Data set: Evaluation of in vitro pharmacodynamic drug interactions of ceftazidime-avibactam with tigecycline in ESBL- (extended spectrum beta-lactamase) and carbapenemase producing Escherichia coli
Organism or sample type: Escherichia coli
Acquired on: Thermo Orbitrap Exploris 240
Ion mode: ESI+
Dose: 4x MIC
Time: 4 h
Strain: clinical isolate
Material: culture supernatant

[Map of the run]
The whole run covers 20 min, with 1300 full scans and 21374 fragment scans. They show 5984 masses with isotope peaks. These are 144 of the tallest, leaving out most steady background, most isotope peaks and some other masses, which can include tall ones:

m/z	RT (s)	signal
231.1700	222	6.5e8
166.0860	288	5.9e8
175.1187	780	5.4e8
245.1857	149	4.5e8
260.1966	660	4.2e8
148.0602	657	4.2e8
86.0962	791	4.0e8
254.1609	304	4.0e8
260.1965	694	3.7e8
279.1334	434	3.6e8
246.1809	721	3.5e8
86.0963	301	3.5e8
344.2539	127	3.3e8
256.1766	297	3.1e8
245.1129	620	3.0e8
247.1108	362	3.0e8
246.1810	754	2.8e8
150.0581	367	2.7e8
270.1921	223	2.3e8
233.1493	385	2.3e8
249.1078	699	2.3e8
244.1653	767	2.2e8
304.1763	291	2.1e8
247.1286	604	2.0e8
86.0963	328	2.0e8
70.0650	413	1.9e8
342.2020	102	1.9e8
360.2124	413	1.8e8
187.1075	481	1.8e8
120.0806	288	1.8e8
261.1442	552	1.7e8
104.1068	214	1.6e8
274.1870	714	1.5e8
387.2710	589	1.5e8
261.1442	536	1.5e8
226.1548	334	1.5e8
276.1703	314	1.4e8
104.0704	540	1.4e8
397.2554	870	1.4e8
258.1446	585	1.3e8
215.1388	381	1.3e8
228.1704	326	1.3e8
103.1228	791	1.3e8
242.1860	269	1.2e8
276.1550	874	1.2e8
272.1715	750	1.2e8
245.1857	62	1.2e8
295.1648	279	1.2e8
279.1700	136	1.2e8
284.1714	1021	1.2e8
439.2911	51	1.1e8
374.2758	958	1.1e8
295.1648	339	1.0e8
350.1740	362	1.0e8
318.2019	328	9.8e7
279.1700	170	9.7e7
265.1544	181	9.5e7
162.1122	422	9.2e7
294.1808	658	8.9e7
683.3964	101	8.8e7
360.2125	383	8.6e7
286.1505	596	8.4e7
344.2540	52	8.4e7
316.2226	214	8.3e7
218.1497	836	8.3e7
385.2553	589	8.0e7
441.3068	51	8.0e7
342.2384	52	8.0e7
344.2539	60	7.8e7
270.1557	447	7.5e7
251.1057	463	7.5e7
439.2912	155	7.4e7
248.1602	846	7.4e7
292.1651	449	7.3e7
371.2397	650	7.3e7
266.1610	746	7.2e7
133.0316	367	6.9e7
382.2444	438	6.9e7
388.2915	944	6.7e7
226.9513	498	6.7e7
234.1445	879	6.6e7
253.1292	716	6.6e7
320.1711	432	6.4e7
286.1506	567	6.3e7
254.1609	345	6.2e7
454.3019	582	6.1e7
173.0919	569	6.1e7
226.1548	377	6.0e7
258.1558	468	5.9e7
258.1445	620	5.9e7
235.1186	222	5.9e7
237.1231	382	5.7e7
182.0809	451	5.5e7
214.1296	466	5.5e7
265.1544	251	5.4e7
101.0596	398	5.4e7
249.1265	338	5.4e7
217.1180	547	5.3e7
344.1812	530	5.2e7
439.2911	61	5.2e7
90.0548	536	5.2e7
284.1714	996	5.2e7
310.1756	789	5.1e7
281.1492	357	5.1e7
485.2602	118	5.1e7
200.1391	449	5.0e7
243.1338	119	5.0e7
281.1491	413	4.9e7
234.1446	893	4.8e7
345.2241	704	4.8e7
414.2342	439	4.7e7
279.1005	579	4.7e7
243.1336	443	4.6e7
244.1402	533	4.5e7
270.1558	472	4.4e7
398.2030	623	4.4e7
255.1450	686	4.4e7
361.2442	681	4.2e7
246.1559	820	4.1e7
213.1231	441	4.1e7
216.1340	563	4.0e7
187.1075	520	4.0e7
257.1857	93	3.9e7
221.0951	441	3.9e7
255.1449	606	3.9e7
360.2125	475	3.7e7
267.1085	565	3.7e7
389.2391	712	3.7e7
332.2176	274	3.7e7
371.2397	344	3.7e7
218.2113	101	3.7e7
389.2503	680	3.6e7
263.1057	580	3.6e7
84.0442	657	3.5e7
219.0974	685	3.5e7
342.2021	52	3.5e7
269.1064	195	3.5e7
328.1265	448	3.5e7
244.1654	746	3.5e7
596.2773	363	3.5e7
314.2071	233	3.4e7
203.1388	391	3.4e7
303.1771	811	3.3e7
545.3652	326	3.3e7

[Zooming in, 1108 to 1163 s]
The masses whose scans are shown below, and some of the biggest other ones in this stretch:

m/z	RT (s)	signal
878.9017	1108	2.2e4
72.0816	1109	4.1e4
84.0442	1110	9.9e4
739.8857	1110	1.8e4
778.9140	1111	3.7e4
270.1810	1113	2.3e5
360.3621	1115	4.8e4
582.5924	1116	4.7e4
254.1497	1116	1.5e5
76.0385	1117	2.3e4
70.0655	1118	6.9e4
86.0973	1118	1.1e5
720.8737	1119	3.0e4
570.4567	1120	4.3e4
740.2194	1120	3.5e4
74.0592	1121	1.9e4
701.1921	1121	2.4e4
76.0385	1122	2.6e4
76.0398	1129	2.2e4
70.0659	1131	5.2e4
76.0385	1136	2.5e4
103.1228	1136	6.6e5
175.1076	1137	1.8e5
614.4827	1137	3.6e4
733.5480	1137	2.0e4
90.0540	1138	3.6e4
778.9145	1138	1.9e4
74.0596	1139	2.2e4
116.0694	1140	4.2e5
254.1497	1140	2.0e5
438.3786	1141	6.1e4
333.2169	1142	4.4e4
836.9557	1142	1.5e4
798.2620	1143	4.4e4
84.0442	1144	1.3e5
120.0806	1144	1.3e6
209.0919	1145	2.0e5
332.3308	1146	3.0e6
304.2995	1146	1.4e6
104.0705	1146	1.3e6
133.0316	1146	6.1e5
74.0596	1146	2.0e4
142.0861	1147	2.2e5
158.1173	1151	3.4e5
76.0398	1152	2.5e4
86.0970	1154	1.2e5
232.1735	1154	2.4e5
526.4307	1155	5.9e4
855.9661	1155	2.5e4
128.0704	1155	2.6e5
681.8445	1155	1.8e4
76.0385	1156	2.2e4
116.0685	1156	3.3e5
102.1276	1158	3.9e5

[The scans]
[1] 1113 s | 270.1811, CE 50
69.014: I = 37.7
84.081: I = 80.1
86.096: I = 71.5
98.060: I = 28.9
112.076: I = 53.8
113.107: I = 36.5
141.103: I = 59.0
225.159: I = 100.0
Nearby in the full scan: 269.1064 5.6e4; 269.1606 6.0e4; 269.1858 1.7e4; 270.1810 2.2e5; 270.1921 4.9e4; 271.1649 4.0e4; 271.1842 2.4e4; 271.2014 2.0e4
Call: The ion is C13H24N3O3+.
Peak assignments:
- 84.081 = C5H10N+
- 86.096 = C5H12N+
- 98.060 = C5H8NO+
- 112.076 = C6H10NO+
- 113.107 = C6H13N2+
- 141.103 = C7H13N2O+
- 225.159 = C12H21N2O2+ (loss of CH3NO)

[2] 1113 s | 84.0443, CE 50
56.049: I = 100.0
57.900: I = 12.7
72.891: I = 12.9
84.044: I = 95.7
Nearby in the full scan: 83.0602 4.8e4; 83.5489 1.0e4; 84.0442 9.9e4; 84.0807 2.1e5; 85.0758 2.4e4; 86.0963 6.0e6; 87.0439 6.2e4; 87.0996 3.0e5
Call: Ion C4H6NO+, likely [M+H]+ of C4H5NO; structure open.
Peak assignments:
- 56.049 = C3H6N+ (loss of CO)
- 84.044 = C4H6NO+ (precursor)

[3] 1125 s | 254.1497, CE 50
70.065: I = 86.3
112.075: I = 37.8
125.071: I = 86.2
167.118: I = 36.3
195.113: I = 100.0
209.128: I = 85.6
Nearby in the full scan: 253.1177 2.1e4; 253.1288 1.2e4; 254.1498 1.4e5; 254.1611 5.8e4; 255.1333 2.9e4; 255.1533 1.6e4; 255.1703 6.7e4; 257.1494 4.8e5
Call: The ion is C12H20N3O3+.
Peak assignments:
- 70.065 = C4H8N+
- 112.075 = C6H10NO+
- 125.071 = C6H9N2O+
- 167.118 = C9H15N2O+ (loss of C3H5NO2)
- 195.113 = C10H15N2O2+ (loss of C2H5NO)
- 209.128 = C11H17N2O2+ (loss of CH3NO)

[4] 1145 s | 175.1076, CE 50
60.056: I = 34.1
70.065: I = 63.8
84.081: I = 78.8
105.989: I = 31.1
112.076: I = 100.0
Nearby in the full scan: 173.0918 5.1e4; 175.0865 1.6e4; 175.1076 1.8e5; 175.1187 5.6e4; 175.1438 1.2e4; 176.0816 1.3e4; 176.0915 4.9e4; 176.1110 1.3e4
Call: Ion C7H15N2O3+, likely [M+H]+ of C7H14N2O3; structure open.
Peak assignments:
- 70.065 = C4H8N+
- 84.081 = C5H10N+ (loss of C2H5NO3)
- 112.076 = C6H10NO+ (loss of CH5NO2)
Candidates for C7H14N2O3 [M+H]+, with the chance of each:
- N-epsilon-Formyl-L-lysine, NC(CCCCNC=O)C(=O)O: 8%
- CC(CCNC=O)C(N)C(=O)O (in silico): 4%
- 2,5-diamino-6-oxoheptanoic acid, CC(=O)C(N)CCC(N)C(=O)O: 4%
- not listed: 84%

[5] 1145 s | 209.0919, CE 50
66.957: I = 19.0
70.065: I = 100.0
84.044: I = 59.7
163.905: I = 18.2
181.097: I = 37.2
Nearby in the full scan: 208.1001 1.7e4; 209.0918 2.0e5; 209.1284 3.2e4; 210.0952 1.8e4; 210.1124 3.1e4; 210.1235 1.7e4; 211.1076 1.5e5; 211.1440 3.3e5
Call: The ion is C10H13N2O3+.
Peak assignments:
- 70.065 = C4H8N+
- 84.044 = C4H6NO+
- 181.097 = C9H13N2O2+ (loss of CO)
Candidates for C10H14N2O4 [M+H-H2O]+, with the chance of each:
- PyroGlu-Pro, O=C1CCC(C(=O)N2CCCC2C(=O)O)N1: 15%
- not listed: 85%

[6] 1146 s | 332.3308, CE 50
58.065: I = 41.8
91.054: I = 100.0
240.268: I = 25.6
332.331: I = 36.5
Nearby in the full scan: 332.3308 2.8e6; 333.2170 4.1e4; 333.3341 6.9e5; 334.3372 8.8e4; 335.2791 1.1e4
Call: [M]+ of C23H42N: Benzyl-dimethyl-tetradecylammonium, CCCCCCCCCCCCCC[N+](C)(C)Cc1ccccc1, or an isomer much like it.
Peak assignments:
- 58.065 = C3H8N+
- 91.054 = C7H7+
- 240.268 = C16H34N+ (loss of C7H8)
- 332.331 = C23H42N+ (precursor)

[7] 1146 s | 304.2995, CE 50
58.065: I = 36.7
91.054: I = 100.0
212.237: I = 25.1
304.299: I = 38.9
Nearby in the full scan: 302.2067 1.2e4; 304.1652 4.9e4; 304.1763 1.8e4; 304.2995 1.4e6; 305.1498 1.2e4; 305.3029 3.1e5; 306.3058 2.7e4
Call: The ion is C21H38N+.
Peak assignments:
- 58.065 = C3H8N+
- 91.054 = C7H7+
- 212.237 = C14H30N+ (loss of C7H8)
- 304.299 = C21H38N+ (precursor)

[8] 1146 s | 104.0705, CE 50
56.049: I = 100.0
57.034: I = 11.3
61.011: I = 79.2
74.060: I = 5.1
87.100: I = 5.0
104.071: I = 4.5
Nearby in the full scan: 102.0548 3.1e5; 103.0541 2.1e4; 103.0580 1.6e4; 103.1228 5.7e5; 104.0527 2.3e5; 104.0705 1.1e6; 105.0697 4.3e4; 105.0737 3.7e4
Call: The ion is C4H10NO2+.
Peak assignments:
- 56.049 = C3H6N+ (loss of CH4O2)
- 57.034 = C3H5O+ (loss of CH5NO)
- 74.060 = C3H8NO+ (loss of CH2O)
- 104.071 = C4H10NO2+ (precursor)

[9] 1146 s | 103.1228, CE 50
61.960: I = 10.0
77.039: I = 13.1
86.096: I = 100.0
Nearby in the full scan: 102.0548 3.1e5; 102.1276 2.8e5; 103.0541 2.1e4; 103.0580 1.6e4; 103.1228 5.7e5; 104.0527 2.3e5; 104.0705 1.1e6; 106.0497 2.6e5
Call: Ion C5H15N2+, likely [M+H]+ of C5H14N2; structure open. Likely class: Organonitrogen compounds.
Peak assignments:
- 86.096 = C5H12N+ (loss of NH3)
Candidates for C5H14N2 [M+H]+, with the chance of each:
- Cadaverine, NCCCCCN: 34%
- Dimethylaminopropylamine, CN(C)CCCN: 7%
- N-Isopropylethylenediamine, CC(C)NCCN: 4%
- not listed: 55%

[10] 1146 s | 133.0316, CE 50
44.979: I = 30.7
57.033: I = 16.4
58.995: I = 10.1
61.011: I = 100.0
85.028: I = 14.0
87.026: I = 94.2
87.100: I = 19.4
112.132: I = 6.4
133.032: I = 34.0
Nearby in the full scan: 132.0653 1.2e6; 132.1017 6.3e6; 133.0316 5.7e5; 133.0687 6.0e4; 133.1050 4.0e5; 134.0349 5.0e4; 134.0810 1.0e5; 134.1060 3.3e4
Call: The ion is C5H9O2S+.
Peak assignments:
- 44.979 = CHS+ (loss of C4H8O2)
- 57.033 = C3H5O+ (loss of C2H4OS)
- 58.995 = C2H3S+ (loss of C3H6O2)
- 61.011 = C2H5S+ (loss of C3H4O2)
- 85.028 = C4H5O2+ (loss of CH4S)
- 87.026 = C4H7S+ (loss of CH2O2)
- 133.032 = C5H9O2S+ (precursor)

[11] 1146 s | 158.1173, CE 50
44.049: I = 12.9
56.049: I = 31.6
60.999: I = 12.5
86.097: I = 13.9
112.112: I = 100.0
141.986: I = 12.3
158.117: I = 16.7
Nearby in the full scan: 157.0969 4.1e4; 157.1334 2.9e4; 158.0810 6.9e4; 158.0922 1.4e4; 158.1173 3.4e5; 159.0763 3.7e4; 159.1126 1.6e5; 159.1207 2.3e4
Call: Ion C8H16NO2+, likely [M+H]+ of C8H15NO2; structure open. Likely class: Carboxylic acids and derivatives.
Peak assignments:
- 44.049 = C2H6N+
- 56.049 = C3H6N+
- 86.097 = C5H12N+ (loss of C3H4O2)
- 112.112 = C7H14N+ (loss of CH2O2)
- 158.117 = C8H16NO2+ (precursor)
Candidates for C8H15NO2 [M+H]+, with the chance of each:
- 2-(ethenylamino)-4-methylpentanoic acid, C=CNC(CC(C)C)C(=O)O: 18%
- 2-methyl-4-(2-methylpropyl)-1,3-oxazolidin-5-one, CC(C)CC1NC(C)OC1=O: 9%
- 2-(pentylideneamino)propanoic acid, CCCCC=NC(C)C(=O)O: 6%
- C=CNC(C(=O)O)C(C)CC (in silico): 5%
- not listed: 62%

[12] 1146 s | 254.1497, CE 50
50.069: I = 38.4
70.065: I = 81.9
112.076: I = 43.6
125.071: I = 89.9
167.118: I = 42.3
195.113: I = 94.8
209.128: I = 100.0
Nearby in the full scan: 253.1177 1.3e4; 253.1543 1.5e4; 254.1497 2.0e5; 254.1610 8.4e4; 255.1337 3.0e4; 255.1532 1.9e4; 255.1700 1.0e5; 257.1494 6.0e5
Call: The ion is C12H20N3O3+.
Peak assignments:
- 70.065 = C4H8N+
- 112.076 = C6H10NO+
- 125.071 = C6H9N2O+
- 167.118 = C9H15N2O+ (loss of C3H5NO2)
- 195.113 = C10H15N2O2+ (loss of C2H5NO)
- 209.128 = C11H17N2O2+ (loss of CH3NO)

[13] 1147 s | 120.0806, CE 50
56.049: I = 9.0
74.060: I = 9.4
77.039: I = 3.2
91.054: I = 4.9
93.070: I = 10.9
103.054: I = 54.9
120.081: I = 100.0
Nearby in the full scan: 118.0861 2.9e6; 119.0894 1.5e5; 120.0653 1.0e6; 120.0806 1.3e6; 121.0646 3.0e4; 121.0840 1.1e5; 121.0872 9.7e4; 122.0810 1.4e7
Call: The ion is C8H10N+. May be an in-source fragment.
Peak assignments:
- 56.049 = C3H6N+ (loss of C5H4)
- 77.039 = C6H5+ (loss of C2H5N)
- 91.054 = C7H7+ (loss of CH3N)
- 93.070 = C7H9+ (loss of HCN)
- 103.054 = C8H7+ (loss of NH3)
- 120.081 = C8H10N+ (precursor)

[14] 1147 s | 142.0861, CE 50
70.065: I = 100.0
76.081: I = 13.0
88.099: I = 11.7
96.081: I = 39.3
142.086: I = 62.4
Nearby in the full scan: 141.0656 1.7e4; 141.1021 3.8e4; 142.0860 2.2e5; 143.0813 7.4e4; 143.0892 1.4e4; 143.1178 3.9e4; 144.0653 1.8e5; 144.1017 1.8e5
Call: The ion is C7H12NO2+.
Peak assignments:
- 70.065 = C4H8N+ (loss of C3H4O2)
- 96.081 = C6H10N+ (loss of CH2O2)
- 142.086 = C7H12NO2+ (precursor)

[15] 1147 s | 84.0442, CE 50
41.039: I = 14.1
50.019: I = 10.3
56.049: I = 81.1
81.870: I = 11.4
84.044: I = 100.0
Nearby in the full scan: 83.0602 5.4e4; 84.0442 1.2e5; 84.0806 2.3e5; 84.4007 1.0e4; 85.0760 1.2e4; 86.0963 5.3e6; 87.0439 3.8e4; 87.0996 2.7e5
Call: Ion C4H6NO+, likely [M+H]+ of C4H5NO; structure open.
Peak assignments:
- 41.039 = C3H5+ (loss of HNCO)
- 56.049 = C3H6N+ (loss of CO)
- 84.044 = C4H6NO+ (precursor)

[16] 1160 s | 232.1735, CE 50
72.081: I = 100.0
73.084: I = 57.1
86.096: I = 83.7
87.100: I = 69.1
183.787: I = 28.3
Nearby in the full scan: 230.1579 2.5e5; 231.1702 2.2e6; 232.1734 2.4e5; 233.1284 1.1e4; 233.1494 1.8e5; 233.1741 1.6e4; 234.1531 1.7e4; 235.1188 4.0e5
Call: [M+H]+ of C11H22N2O3; a weak lead is ValylIsoleucine, CCC(C)C(NC(=O)C(N)C(C)C)C(=O)O or something close to it. Likely class: Carboxylic acids and derivatives. What was isolated is the M+1 isotope of that ion.

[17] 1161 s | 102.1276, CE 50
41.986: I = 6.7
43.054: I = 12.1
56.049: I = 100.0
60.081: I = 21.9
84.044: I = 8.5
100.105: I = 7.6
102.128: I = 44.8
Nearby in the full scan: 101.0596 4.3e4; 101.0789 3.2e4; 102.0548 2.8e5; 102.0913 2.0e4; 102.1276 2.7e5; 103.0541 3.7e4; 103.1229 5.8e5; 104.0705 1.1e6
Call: Ion C6H16N+, likely [M+H]+ of C6H15N; structure open. The spectrum may be mixed.

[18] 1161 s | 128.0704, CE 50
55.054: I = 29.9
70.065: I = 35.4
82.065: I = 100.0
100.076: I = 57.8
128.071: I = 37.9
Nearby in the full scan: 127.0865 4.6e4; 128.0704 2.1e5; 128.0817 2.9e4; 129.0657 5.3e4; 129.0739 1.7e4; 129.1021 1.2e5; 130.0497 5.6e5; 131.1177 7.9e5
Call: Ion C6H10NO2+, likely [M+H]+ of C6H9NO2; structure open.
Peak assignments:
- 55.054 = C4H7+ (loss of C2H3NO2)
- 70.065 = C4H8N+ (loss of C2H2O2)
- 82.065 = C5H8N+ (loss of CH2O2)
- 100.076 = C5H10NO+ (loss of CO)
- 128.071 = C6H10NO2+ (precursor)

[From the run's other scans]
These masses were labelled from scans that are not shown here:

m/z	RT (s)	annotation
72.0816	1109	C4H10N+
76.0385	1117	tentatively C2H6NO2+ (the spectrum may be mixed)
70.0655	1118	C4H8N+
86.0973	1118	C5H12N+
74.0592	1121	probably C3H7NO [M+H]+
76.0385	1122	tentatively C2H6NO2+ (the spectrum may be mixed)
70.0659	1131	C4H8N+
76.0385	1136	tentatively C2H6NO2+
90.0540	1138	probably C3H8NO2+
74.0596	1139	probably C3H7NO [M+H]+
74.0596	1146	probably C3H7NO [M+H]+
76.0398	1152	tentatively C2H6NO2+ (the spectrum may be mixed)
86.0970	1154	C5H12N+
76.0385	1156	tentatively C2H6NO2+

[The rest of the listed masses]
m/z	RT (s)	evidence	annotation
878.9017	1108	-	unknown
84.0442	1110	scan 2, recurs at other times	probably C4H5NO [M+H]+ (perhaps background, or a peak's tail)
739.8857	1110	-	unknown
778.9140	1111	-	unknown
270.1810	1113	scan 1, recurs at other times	C13H24N3O3+ (perhaps background, or a peak's tail)
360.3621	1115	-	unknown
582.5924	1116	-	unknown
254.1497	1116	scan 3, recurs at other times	C12H20N3O3+ (perhaps background, or a peak's tail)
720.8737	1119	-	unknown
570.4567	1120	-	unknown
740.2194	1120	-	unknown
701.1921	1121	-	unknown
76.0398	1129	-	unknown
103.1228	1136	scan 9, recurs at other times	probably C5H14N2 [M+H]+ (perhaps background, or a peak's tail)
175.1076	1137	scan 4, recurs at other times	probably C7H14N2O3 [M+H]+ (perhaps background, or a peak's tail)
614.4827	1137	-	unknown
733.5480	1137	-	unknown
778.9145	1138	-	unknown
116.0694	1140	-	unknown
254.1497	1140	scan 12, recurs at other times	C12H20N3O3+ (perhaps background, or a peak's tail)
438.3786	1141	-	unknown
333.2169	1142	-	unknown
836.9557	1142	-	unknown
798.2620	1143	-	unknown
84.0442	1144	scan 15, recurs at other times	probably C4H5NO [M+H]+ (perhaps background, or a peak's tail)
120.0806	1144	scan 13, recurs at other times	C8H10N+ (perhaps background, or a peak's tail)
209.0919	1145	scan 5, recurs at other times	C10H13N2O3+ (perhaps background, or a peak's tail)
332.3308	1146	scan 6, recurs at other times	Benzyl-dimethyl-tetradecylammonium or an isomer, C23H42N [M]+, usually a lab contaminant (perhaps background, or a peak's tail)
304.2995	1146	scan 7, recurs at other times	C21H38N+ (perhaps background, or a peak's tail)
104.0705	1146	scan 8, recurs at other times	C4H10NO2+ (perhaps background, or a peak's tail)
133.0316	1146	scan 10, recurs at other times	C5H9O2S+ (perhaps background, or a peak's tail)
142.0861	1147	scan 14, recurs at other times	C7H12NO2+ (perhaps background, or a peak's tail)
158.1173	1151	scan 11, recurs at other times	probably C8H15NO2 [M+H]+ (perhaps background, or a peak's tail)
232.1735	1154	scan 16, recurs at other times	perhaps an isotope peak of C11H23N2O3+ (perhaps background, or a peak's tail)
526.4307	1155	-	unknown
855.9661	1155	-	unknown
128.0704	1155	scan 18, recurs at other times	probably C6H9NO2 [M+H]+ (perhaps background, or a peak's tail)
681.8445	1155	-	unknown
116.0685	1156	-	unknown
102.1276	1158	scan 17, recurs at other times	probably C6H15N [M+H]+ (the spectrum may be mixed) (perhaps background, or a peak's tail)